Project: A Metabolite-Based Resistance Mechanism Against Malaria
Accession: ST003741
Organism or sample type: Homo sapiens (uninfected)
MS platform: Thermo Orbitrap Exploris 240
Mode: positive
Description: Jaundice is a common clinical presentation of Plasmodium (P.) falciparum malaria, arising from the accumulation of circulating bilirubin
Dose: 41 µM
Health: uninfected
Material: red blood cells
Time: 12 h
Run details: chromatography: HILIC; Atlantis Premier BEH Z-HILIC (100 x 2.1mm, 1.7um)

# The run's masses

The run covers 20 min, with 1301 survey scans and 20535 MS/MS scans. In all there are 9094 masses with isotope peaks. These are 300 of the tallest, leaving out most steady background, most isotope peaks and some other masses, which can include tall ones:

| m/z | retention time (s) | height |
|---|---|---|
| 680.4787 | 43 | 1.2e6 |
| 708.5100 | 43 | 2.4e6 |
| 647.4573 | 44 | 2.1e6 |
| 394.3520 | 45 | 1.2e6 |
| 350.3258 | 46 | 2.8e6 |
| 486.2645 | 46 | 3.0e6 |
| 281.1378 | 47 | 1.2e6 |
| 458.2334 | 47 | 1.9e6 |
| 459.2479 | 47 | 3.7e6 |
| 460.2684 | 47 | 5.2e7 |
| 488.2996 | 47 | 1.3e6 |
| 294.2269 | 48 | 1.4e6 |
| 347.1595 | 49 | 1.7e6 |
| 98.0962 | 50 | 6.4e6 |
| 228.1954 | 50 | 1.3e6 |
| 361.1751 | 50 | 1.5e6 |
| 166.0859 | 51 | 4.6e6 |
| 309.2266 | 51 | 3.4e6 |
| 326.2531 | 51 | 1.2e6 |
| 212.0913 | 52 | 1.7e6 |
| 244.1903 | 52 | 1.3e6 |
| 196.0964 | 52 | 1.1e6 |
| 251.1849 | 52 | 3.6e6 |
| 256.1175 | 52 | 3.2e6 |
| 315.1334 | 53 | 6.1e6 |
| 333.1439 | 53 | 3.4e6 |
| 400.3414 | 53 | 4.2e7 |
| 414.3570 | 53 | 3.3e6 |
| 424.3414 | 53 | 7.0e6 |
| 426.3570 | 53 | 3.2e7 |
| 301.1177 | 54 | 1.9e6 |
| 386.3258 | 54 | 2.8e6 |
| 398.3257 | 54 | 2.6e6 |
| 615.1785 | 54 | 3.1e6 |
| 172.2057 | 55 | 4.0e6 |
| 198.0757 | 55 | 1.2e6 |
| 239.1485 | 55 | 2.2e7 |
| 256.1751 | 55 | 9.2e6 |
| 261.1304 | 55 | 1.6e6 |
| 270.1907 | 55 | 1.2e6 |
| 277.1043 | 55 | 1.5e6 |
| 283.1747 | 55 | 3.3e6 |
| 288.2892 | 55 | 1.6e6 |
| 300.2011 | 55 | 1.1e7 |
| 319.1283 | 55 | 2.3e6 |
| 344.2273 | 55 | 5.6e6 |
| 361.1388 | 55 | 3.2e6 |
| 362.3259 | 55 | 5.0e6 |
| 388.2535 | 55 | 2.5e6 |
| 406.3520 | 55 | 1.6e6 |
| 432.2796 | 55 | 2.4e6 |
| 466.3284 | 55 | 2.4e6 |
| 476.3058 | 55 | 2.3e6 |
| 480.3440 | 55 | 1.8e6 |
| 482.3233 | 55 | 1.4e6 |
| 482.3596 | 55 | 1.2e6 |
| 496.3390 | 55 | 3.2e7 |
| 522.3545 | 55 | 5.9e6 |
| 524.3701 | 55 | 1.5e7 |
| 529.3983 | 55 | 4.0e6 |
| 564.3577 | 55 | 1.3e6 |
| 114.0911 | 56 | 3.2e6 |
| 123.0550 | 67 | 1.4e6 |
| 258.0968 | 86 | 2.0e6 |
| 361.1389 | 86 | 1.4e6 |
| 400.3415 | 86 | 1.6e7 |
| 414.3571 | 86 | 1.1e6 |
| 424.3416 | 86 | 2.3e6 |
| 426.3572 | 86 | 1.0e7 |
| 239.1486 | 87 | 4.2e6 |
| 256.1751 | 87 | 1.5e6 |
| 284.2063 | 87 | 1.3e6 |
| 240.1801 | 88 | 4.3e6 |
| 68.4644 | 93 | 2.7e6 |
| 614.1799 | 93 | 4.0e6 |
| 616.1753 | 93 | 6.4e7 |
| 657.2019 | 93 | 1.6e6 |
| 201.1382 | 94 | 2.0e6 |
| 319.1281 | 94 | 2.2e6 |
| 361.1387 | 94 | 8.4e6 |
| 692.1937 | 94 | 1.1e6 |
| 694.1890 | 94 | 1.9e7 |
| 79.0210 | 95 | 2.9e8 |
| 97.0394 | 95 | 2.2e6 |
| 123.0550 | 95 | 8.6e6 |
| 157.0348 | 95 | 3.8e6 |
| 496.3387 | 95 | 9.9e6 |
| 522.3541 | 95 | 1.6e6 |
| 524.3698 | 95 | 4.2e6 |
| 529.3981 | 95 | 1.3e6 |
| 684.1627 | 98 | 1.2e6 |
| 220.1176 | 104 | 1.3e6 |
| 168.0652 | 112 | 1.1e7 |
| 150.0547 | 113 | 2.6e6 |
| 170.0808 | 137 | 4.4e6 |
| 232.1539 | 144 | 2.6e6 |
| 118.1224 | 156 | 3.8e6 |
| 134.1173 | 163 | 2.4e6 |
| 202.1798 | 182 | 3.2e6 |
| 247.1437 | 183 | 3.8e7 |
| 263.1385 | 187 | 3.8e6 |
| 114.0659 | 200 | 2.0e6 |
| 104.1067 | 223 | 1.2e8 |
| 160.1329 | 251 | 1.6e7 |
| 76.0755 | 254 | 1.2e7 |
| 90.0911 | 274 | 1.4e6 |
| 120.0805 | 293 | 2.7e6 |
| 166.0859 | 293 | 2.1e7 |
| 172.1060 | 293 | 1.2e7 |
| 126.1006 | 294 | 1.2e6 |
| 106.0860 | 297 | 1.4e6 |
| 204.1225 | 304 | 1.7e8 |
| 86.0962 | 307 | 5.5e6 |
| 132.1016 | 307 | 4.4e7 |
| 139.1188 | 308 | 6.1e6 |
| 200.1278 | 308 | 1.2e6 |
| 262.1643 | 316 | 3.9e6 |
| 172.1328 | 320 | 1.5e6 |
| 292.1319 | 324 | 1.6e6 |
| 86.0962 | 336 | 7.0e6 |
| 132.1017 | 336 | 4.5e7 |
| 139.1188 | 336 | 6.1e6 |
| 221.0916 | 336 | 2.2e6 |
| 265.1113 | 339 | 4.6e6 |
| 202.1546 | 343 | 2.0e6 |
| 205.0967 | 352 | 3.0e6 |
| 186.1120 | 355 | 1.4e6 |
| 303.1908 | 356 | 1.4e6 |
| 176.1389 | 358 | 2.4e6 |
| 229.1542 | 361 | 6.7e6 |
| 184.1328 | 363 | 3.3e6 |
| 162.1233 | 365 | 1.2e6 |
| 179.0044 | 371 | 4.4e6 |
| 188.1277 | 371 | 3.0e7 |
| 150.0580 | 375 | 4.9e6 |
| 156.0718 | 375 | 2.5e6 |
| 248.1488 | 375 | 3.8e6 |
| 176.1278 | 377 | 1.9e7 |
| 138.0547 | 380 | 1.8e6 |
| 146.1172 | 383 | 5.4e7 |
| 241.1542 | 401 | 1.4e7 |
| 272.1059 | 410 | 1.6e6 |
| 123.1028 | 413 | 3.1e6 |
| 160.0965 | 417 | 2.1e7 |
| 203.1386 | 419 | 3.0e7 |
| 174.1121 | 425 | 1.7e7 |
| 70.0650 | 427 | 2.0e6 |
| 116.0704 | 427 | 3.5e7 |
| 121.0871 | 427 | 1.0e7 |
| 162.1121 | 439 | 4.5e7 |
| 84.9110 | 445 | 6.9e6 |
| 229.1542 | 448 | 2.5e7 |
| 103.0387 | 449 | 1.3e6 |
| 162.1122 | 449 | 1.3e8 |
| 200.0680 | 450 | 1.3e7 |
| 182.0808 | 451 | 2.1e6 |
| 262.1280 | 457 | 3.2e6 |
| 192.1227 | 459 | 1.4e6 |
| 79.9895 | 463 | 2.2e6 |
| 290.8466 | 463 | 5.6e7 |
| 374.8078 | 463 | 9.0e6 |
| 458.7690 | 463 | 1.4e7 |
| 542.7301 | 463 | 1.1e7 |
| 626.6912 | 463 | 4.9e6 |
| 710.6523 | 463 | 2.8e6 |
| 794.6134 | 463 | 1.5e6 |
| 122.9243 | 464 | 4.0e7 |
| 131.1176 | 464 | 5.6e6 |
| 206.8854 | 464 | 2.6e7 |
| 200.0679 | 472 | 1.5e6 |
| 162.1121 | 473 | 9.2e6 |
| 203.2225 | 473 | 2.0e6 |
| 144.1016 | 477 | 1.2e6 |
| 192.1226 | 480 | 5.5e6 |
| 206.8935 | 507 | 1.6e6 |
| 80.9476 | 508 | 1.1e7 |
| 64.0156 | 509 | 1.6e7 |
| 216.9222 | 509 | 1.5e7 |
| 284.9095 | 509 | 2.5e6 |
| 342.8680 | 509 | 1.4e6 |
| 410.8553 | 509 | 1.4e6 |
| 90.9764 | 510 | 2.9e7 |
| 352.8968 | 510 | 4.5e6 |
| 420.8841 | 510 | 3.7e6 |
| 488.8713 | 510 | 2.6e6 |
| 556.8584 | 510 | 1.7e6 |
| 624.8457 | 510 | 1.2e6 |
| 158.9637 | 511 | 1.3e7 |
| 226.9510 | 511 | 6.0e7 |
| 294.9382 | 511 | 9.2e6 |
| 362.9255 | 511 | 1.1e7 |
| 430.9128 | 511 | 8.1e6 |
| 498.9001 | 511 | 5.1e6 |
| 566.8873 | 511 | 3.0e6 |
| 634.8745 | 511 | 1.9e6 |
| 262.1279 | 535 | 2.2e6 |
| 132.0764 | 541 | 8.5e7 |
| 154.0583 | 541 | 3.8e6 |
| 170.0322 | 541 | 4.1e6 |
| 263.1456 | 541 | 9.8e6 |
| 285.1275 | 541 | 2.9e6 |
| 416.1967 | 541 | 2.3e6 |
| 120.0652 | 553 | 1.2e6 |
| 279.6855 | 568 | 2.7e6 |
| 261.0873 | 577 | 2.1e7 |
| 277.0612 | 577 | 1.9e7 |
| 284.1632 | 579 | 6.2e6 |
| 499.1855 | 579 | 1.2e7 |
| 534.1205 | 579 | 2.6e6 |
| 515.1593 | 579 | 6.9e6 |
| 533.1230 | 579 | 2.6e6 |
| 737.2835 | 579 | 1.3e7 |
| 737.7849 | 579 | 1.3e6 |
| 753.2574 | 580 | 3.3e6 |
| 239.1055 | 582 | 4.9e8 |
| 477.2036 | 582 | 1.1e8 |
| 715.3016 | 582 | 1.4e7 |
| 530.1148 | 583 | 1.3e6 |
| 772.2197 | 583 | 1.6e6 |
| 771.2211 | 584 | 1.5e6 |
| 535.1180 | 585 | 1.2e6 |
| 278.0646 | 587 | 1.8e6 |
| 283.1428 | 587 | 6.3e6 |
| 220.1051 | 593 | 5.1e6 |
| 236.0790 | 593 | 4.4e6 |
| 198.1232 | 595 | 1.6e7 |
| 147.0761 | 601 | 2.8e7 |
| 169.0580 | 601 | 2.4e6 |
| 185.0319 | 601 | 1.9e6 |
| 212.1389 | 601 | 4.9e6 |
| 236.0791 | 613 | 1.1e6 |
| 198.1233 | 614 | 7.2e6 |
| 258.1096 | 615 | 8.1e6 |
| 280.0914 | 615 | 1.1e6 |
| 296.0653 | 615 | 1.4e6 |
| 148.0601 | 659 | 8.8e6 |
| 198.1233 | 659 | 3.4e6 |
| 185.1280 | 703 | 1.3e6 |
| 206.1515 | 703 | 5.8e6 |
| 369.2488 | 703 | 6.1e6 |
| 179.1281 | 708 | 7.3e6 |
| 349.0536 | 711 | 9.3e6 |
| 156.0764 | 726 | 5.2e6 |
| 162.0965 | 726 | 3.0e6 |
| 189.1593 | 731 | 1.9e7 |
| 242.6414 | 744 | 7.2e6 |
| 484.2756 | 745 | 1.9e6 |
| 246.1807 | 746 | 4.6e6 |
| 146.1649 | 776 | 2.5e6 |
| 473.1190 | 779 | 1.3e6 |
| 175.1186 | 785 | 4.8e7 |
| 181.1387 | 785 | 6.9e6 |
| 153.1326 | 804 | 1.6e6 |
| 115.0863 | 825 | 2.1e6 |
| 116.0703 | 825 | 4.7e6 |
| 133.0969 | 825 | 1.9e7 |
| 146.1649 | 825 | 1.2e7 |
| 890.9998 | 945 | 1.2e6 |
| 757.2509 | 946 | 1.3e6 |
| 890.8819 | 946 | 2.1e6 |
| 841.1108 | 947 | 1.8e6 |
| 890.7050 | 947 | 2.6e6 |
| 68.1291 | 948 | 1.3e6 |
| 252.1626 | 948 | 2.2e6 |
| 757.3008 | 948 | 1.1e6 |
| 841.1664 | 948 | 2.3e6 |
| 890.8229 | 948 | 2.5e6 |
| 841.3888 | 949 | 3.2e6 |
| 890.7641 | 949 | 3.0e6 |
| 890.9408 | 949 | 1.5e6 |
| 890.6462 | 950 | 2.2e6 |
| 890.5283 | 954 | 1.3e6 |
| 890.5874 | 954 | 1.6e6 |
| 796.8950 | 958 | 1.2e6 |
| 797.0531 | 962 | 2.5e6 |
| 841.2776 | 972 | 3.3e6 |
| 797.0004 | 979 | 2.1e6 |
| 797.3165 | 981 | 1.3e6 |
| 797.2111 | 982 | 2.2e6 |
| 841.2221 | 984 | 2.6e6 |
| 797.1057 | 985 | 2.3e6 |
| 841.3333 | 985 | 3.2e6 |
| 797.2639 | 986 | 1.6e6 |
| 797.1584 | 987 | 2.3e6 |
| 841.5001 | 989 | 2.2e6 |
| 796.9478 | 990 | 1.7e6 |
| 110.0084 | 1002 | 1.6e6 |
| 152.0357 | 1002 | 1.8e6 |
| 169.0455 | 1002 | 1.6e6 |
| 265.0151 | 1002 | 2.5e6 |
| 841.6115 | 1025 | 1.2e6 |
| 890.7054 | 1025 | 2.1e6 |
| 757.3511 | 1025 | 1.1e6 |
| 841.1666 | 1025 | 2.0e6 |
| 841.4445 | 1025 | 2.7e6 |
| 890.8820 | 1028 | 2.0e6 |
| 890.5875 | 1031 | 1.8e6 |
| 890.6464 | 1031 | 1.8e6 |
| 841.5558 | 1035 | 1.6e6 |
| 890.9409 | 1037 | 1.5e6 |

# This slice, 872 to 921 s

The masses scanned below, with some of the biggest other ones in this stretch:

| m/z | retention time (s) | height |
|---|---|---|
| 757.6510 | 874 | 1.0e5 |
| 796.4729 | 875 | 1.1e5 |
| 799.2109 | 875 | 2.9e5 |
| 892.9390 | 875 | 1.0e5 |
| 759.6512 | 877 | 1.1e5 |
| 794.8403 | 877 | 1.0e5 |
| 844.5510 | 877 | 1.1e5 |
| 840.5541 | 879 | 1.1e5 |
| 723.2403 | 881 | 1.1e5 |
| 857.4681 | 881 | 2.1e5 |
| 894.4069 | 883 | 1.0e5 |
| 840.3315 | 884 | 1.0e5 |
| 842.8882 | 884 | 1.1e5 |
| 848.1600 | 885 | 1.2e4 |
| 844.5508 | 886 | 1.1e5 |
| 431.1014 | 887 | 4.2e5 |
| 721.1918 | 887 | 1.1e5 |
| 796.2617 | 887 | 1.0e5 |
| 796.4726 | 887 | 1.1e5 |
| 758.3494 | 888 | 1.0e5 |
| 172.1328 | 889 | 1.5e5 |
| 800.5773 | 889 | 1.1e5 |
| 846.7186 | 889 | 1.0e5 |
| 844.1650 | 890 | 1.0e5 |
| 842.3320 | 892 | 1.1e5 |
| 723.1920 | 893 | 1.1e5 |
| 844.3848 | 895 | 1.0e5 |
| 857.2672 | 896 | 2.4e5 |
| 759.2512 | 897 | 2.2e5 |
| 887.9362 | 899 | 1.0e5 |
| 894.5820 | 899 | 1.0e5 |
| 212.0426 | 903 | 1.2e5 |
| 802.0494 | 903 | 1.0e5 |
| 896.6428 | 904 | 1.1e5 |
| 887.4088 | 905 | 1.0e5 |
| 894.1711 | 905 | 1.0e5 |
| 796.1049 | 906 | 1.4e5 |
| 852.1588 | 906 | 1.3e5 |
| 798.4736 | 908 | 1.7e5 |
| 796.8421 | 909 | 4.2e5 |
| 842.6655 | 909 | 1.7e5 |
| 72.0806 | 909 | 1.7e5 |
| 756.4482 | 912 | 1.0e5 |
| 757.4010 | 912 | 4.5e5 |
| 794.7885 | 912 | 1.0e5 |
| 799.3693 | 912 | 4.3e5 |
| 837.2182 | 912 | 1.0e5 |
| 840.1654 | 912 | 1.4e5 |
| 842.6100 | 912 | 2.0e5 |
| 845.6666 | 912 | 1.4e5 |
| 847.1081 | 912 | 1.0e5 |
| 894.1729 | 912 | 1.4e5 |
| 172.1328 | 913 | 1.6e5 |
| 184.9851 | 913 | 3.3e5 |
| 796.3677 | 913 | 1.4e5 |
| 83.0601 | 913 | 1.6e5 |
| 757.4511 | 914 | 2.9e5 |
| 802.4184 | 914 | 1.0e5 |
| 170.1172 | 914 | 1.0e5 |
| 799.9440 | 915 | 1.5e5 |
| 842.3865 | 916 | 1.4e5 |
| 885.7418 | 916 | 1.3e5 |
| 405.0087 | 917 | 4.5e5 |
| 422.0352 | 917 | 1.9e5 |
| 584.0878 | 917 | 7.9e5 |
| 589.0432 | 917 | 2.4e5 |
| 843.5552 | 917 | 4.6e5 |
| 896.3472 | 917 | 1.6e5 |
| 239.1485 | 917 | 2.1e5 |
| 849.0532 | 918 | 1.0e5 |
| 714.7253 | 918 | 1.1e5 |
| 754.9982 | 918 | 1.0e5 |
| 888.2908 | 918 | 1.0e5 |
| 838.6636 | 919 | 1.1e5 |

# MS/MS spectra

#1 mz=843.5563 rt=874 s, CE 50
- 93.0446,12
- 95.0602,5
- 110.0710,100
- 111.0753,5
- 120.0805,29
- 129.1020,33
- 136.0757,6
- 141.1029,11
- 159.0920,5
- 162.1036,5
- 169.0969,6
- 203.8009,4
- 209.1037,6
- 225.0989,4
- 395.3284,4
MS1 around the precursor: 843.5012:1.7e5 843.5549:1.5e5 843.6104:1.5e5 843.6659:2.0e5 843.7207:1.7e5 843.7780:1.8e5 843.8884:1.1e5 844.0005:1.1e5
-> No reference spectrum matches. No confident formula. Small ions: 169.0969 C8H13N2O2+, 136.0757 C8H10NO+, 129.1020 C6H13N2O+, 120.0805 C8H10N+, 110.0710 C5H8N3+, 95.0602 C5H7N2+, 93.0446 C5H5N2+. The spectrum may be mixed.

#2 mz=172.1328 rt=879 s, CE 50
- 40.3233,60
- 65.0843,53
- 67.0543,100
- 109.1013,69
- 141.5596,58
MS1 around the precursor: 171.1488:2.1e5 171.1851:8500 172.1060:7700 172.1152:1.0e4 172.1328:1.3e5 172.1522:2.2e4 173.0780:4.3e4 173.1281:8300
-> Ion formula C9H18NO2+; adduct and structure open. Much of the strong signal is not assigned to this ion.

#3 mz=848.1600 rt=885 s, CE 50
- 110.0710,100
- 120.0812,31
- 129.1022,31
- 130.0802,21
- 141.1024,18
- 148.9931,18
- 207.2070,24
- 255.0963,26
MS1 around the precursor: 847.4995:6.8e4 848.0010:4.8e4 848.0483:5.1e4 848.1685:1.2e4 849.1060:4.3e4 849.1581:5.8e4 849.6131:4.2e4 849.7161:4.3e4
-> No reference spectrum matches. No confident formula. Small ions: 141.1024 C7H13N2O+, 129.1022 C6H13N2O+, 110.0710 C5H8N3+. The spectrum may be mixed.

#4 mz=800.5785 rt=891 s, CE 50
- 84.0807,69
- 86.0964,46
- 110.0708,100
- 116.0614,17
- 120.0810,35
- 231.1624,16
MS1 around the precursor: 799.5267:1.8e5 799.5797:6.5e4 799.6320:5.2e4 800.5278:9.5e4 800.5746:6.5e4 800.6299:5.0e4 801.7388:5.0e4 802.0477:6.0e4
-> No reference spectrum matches. No confident formula. Small ions: 120.0810 C8H10N+, 110.0708 C5H8N3+, 86.0964 C5H12N+, 84.0807 C5H10N+. The spectrum may be mixed.

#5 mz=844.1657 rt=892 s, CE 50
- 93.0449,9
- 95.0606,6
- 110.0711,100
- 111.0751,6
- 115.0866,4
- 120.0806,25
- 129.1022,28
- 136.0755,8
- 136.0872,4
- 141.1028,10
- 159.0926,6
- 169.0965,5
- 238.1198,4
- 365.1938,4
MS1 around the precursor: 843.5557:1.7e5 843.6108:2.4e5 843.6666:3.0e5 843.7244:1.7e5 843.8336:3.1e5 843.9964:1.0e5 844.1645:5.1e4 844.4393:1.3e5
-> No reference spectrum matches. No confident formula. Small ions: 136.0755 C8H10NO+, 129.1022 C6H13N2O+, 120.0806 C8H10N+, 110.0711 C5H8N3+, 95.0606 C5H7N2+, 93.0449 C5H5N2+. The spectrum may be mixed.

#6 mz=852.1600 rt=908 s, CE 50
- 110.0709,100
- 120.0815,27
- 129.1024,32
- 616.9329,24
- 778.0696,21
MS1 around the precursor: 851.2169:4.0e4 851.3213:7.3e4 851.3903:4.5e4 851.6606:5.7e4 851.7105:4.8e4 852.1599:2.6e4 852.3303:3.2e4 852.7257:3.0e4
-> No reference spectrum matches. No confident formula. Small ions: 129.1024 C6H13N2O+, 110.0709 C5H8N3+. The spectrum may be mixed.

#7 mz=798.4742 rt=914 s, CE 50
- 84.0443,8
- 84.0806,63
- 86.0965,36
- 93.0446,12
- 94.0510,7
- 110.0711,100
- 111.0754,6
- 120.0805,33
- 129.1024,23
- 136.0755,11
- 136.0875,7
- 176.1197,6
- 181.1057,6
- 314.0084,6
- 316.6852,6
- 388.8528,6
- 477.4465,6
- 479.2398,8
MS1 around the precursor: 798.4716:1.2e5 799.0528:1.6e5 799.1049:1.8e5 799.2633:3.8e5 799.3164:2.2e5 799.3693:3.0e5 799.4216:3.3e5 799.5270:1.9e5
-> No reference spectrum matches. No confident formula. Small ions: 136.0755 C8H10NO+, 129.1024 C6H13N2O+, 120.0805 C8H10N+, 110.0711 C5H8N3+, 93.0446 C5H5N2+, 86.0965 C5H12N+, 84.0806 C5H10N+, 84.0443 C4H6NO+. The spectrum may be mixed.

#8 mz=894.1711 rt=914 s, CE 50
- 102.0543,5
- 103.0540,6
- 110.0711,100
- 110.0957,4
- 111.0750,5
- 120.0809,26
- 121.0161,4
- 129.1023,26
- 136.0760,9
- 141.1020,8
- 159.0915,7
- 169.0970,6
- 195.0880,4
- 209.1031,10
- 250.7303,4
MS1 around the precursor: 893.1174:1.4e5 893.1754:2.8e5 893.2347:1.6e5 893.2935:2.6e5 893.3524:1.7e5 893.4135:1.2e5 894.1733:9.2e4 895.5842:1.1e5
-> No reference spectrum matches. No confident formula. Small ions: 169.0970 C8H13N2O2+, 159.0915 C10H11N2+, 141.1020 C7H13N2O+, 129.1023 C6H13N2O+, 120.0809 C8H10N+, 110.0711 C5H8N3+, 103.0540 C8H7+. The spectrum may be mixed.

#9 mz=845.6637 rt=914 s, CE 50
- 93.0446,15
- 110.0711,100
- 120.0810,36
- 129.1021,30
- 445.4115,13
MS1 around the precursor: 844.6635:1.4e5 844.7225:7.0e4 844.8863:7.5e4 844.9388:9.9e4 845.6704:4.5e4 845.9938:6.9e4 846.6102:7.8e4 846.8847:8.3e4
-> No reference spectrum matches. No confident formula. Small ions: 129.1021 C6H13N2O+, 120.0810 C8H10N+, 110.0711 C5H8N3+, 93.0446 C5H5N2+. The spectrum may be mixed.

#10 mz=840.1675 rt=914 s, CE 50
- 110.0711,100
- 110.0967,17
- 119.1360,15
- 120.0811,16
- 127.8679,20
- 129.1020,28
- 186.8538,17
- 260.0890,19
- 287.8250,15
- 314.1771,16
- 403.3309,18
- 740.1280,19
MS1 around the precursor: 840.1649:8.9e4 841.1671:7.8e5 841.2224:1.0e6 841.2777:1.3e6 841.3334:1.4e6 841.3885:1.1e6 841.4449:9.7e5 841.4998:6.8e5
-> Ion formula probably C25H43N7O17P3S+. The selected precursor is its M+2 isotope peak. The spectrum may be mixed.

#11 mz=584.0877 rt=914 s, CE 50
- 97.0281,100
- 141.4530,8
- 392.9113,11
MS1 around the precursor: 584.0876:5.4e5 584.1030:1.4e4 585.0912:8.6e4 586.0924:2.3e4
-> Ion formula C15H28N3O17P2+; adduct and structure open. This scan alone may not settle the call.
Peak assignments:
97.0281 C5H5O2+
392.9113 C6H5NO15P2+•
Possible structures for C15H24N2O17P2 [M+NH4]+ (probability):
O=c1ccn(C2OC(COP(=O)(O)OP(=O)(O)OC3OC(C(O)CO)C(O)C3O)C(O)C2O)c(=O)[nH]1, p=10%
Uridine diphosphate glucose, O=c1nc(O)ccn1C1OC(COP(=O)(O)OP(=O)(O)OC2OC(CO)C(O)C(O)C2O)C(O)C1O, p=5%
O=c1ccn(C2OC(COP(=O)(O)OP(=O)(O)OCC3(O)OC(CO)C(O)C3O)C(O)C2O)c(=O)[nH]1, p=3%
O=c1ccn(C2OC(COP(=O)(OC3OC(CO)C(O)C(O)C3O)OP(=O)(O)O)C(O)C2O)c(=O)[nH]1, p=3%
not listed, p=79%

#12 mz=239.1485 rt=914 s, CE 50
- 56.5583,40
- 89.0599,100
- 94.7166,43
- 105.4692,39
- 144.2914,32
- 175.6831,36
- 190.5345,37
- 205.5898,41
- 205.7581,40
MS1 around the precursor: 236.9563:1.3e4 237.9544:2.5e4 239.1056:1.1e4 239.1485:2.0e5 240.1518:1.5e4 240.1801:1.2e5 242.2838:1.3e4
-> Ion formula C10H23O6+; adduct and structure open. This scan alone may not settle the call. Much of the strong signal is not assigned to this ion.

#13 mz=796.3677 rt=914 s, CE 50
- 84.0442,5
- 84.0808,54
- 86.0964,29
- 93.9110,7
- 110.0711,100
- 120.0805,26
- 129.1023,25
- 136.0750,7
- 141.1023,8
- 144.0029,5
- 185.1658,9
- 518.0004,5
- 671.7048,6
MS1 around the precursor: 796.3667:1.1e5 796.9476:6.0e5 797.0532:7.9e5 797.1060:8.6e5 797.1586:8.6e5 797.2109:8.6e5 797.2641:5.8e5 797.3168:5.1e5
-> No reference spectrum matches. No confident formula. Small ions: 141.1023 C7H13N2O+, 129.1023 C6H13N2O+, 120.0805 C8H10N+, 110.0711 C5H8N3+, 86.0964 C5H12N+, 84.0808 C5H10N+, 84.0442 C4H6NO+. The spectrum may be mixed.

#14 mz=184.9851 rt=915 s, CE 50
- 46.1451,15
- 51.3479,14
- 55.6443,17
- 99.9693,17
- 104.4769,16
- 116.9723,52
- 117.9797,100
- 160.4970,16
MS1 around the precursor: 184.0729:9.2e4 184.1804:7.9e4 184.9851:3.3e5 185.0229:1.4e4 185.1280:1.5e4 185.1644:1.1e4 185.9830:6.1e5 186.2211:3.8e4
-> Reads as inorganic or metal-containing ion. This scan alone may not settle the call.

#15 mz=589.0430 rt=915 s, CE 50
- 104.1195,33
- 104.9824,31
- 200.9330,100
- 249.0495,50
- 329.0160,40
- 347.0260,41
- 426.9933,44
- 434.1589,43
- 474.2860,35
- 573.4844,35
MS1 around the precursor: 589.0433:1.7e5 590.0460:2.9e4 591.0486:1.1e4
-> Ion formula C15H24N2NaO17P2+; adduct and structure open.

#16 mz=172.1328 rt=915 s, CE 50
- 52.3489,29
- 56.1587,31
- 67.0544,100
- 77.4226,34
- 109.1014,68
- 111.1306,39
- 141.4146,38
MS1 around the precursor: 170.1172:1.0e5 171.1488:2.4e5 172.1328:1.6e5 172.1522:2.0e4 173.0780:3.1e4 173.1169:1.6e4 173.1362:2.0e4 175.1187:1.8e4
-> Ion formula C9H18NO2+; adduct and structure open. Much of the strong signal is not assigned to this ion.

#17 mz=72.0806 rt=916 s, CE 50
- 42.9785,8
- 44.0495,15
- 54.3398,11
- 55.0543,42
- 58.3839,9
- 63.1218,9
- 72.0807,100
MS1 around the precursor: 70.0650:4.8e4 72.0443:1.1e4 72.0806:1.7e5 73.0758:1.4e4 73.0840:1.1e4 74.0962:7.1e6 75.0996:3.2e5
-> Likely formula C4H9N ([M+H]+, ion C4H10N+).
Peak assignments:
44.0495 C2H6N+
55.0543 C4H7+
72.0807 precursor
Possible structures for C4H9N [M+H]+ (probability):
Pyrrolidine, C1CCNC1, p=18%
N-methylprop-1-en-2-amine, C=C(C)NC, p=3%
not listed, p=79%

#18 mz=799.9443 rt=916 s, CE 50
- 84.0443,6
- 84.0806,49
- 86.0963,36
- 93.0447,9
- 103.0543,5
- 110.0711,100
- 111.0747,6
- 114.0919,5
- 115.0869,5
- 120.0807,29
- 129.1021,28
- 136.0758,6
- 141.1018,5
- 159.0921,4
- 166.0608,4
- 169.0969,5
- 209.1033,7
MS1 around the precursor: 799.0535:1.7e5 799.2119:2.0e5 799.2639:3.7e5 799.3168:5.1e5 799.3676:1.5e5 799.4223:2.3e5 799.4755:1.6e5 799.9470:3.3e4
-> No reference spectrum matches. No confident formula. Small ions: 169.0969 C8H13N2O2+, 136.0758 C8H10NO+, 129.1021 C6H13N2O+, 120.0807 C8H10N+, 110.0711 C5H8N3+, 93.0447 C5H5N2+, 86.0963 C5H12N+, 84.0806 C5H10N+, 84.0443 C4H6NO+. The spectrum may be mixed.

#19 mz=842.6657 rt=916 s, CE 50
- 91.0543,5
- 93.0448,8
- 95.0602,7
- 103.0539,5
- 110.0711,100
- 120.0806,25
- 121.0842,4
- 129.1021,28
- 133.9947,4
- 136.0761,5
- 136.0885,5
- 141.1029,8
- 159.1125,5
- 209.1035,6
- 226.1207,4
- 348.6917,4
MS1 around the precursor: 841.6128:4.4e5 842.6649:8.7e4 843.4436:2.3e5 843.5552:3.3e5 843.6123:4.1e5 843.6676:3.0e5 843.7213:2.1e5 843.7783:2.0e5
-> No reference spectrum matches. No confident formula. Small ions: 129.1021 C6H13N2O+, 120.0806 C8H10N+, 110.0711 C5H8N3+, 103.0539 C8H7+, 95.0602 C5H7N2+, 93.0448 C5H5N2+, 91.0543 C7H7+. The spectrum may be mixed.

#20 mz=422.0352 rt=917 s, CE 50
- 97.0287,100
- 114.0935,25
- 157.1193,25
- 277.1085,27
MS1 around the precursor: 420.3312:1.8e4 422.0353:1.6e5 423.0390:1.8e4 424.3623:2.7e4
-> Likely Uridine 5'-diphosphate, O=c1ccn(C2OC(COP(=O)(O)OP(=O)(O)O)C(O)C2O)c(=O)[nH]1 or a close isomer (C9H14N2O12P2, [M+NH4]+).
Peak assignments:
97.0287 C5H5O2+
Possible structures for C9H14N2O12P2 [M+NH4]+ (probability):
Uridine 5'-diphosphate, O=c1ccn(C2OC(COP(=O)(O)OP(=O)(O)O)C(O)C2O)c(=O)[nH]1, p=43%
not listed, p=57%

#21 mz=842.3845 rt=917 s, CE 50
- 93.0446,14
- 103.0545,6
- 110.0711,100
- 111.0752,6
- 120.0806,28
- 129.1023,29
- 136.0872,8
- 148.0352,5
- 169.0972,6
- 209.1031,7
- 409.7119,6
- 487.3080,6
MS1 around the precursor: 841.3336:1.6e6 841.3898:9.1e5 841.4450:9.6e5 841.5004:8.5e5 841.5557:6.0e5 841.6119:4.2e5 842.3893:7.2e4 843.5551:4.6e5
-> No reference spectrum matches. No confident formula. Small ions: 169.0972 C8H13N2O2+, 136.0872 C7H10N3+, 129.1023 C6H13N2O+, 120.0806 C8H10N+, 110.0711 C5H8N3+, 103.0545 C8H7+, 93.0446 C5H5N2+. The spectrum may be mixed.

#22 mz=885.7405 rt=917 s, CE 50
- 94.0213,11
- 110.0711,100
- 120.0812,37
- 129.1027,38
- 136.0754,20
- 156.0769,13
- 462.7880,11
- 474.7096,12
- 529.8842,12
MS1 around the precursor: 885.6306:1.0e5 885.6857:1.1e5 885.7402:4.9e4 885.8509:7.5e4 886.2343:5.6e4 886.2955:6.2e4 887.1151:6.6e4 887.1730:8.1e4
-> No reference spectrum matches. No confident formula. Small ions: 156.0769 C6H10N3O2+, 136.0754 C8H10NO+, 110.0711 C5H8N3+. The spectrum may be mixed.

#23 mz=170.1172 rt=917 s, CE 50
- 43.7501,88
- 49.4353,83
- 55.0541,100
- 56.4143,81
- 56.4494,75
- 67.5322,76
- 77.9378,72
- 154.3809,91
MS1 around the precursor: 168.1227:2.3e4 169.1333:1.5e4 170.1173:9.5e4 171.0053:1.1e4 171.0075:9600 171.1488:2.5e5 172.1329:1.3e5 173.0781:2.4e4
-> Ion formula C9H16NO2+; adduct and structure open. This scan alone may not settle the call. Much of the strong signal is not assigned to this ion.

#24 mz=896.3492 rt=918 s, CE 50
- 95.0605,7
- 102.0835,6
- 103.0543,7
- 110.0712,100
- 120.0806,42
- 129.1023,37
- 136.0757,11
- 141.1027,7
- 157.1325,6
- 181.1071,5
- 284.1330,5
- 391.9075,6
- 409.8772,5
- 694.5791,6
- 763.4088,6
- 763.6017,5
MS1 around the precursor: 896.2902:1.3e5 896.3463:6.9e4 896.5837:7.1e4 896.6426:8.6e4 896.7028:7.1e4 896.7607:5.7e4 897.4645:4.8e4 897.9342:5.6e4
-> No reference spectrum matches. No confident formula. Small ions: 136.0757 C8H10NO+, 129.1023 C6H13N2O+, 120.0806 C8H10N+, 110.0712 C5H8N3+, 103.0543 C8H7+, 95.0605 C5H7N2+. The spectrum may be mixed.

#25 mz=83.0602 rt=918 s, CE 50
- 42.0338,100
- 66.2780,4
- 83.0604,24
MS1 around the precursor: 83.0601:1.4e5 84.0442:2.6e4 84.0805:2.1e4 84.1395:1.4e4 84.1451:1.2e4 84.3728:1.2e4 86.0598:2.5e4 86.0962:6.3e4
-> Ion formula C4H7N2+; adduct and structure open. This scan alone may not settle the call.
Peak assignments:
42.0338 C2H4N+
83.0604 precursor

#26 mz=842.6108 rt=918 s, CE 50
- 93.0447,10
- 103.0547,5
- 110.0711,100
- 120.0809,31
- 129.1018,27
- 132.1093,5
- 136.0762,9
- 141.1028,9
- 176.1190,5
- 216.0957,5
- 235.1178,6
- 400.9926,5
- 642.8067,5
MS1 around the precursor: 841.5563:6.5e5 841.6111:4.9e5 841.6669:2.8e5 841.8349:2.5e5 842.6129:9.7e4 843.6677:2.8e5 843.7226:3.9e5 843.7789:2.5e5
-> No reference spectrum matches. No confident formula. Small ions: 129.1018 C6H13N2O+, 120.0809 C8H10N+, 110.0711 C5H8N3+, 93.0447 C5H5N2+. The spectrum may be mixed.

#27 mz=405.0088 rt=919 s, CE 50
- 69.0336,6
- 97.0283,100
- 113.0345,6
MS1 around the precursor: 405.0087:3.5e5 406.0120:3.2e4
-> Comes out with scan 20, and the two masses fit one molecule, C9H14N2O12P2, as [M+NH4]+ there and [M+H]+ here. [M+H]+ of C9H14N2O12P2: Uridine 5'-diphosphate, O=c1ccn(C2OC(COP(=O)(O)OP(=O)(O)O)C(O)C2O)c(=O)[nH]1, or an isomer much like it.
Peak assignments:
69.0336 C4H5O+
97.0283 C5H5O2+
113.0345 C4H5N2O2+

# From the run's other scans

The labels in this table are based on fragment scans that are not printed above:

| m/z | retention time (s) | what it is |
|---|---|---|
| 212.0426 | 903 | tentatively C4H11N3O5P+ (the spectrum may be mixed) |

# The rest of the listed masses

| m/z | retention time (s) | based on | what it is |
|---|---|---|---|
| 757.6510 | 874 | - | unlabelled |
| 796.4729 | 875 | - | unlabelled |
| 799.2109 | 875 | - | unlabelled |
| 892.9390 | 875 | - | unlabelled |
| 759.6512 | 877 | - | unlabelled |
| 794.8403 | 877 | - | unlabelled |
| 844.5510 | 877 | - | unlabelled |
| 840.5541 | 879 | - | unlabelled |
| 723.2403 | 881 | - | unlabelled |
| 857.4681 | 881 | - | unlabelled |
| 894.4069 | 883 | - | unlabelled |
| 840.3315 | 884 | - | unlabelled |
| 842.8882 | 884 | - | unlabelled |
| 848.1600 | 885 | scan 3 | unlabelled |
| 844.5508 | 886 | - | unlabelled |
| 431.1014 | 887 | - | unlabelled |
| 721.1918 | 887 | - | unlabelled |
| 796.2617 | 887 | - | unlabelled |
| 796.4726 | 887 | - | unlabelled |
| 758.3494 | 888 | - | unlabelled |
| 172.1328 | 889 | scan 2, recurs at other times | probably C9H18NO2+ (the spectrum may be mixed) (perhaps background, or a peak's tail) |
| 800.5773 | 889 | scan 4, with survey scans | probably an isotope peak of 799.5807 |
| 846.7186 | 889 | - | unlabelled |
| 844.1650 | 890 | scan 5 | unlabelled |
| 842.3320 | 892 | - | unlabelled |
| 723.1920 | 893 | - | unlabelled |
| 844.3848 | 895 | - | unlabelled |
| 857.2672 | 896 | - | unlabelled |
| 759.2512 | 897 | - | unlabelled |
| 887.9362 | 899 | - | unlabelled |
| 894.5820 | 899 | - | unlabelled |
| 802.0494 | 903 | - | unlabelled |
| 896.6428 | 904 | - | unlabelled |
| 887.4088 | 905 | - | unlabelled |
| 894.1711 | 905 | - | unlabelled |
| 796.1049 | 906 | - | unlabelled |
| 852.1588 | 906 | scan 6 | unlabelled |
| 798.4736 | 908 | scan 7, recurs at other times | unlabelled (perhaps background, or a peak's tail) |
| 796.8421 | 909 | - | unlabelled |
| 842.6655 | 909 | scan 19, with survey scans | probably an isotope peak of 842.3322 |
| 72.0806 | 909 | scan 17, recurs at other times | probably C4H9N [M+H]+ (perhaps background, or a peak's tail) |
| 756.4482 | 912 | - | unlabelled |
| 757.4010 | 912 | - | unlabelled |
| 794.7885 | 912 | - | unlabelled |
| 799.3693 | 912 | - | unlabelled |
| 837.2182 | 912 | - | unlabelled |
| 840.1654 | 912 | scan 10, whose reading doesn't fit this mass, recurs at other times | unlabelled (perhaps background, or a peak's tail) |
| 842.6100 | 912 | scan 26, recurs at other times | unlabelled (perhaps background, or a peak's tail) |
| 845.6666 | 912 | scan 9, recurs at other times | unlabelled (perhaps background, or a peak's tail) |
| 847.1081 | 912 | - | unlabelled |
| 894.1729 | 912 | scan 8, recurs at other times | unlabelled (perhaps background, or a peak's tail) |
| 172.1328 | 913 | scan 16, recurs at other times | probably C9H18NO2+ (the spectrum may be mixed) (perhaps background, or a peak's tail) |
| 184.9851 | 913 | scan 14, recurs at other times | probably an inorganic or metal-containing ion (perhaps background, or a peak's tail) |
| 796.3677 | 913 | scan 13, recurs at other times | unlabelled (perhaps background, or a peak's tail) |
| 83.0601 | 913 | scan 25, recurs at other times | probably C4H7N2+ (perhaps background, or a peak's tail) |
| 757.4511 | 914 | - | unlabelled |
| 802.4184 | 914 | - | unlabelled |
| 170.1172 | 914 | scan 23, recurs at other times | probably C9H16NO2+ (the spectrum may be mixed) (perhaps background, or a peak's tail) |
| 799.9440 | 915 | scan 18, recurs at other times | unlabelled (perhaps background, or a peak's tail) |
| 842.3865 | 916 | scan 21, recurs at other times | unlabelled (perhaps background, or a peak's tail) |
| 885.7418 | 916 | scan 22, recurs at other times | unlabelled (perhaps background, or a peak's tail) |
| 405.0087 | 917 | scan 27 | Uridine 5'-diphosphate or an isomer, C9H14N2O12P2 [M+H]+ |
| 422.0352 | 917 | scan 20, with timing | probably [M+NH4]+ of the molecule that gives 405.0087 (Uridine 5'-diphosphate or an isomer) |
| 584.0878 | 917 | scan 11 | probably C15H28N3O17P2+ |
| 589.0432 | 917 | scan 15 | probably C15H24N2NaO17P2+ |
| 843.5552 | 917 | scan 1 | unlabelled |
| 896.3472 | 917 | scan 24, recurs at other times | unlabelled (perhaps background, or a peak's tail) |
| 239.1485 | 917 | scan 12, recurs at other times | probably C10H23O6+ (the spectrum may be mixed) (perhaps background, or a peak's tail) |
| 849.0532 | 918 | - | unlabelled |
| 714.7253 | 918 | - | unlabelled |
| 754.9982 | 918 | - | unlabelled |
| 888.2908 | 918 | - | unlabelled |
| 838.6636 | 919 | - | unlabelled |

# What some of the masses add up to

- At 917 s, 2 masses probably come from one molecule, Uridine 5'-diphosphate or an isomer (C9H14N2O12P2): 405.0087 [M+H]+ and 422.0352 [M+NH4]+.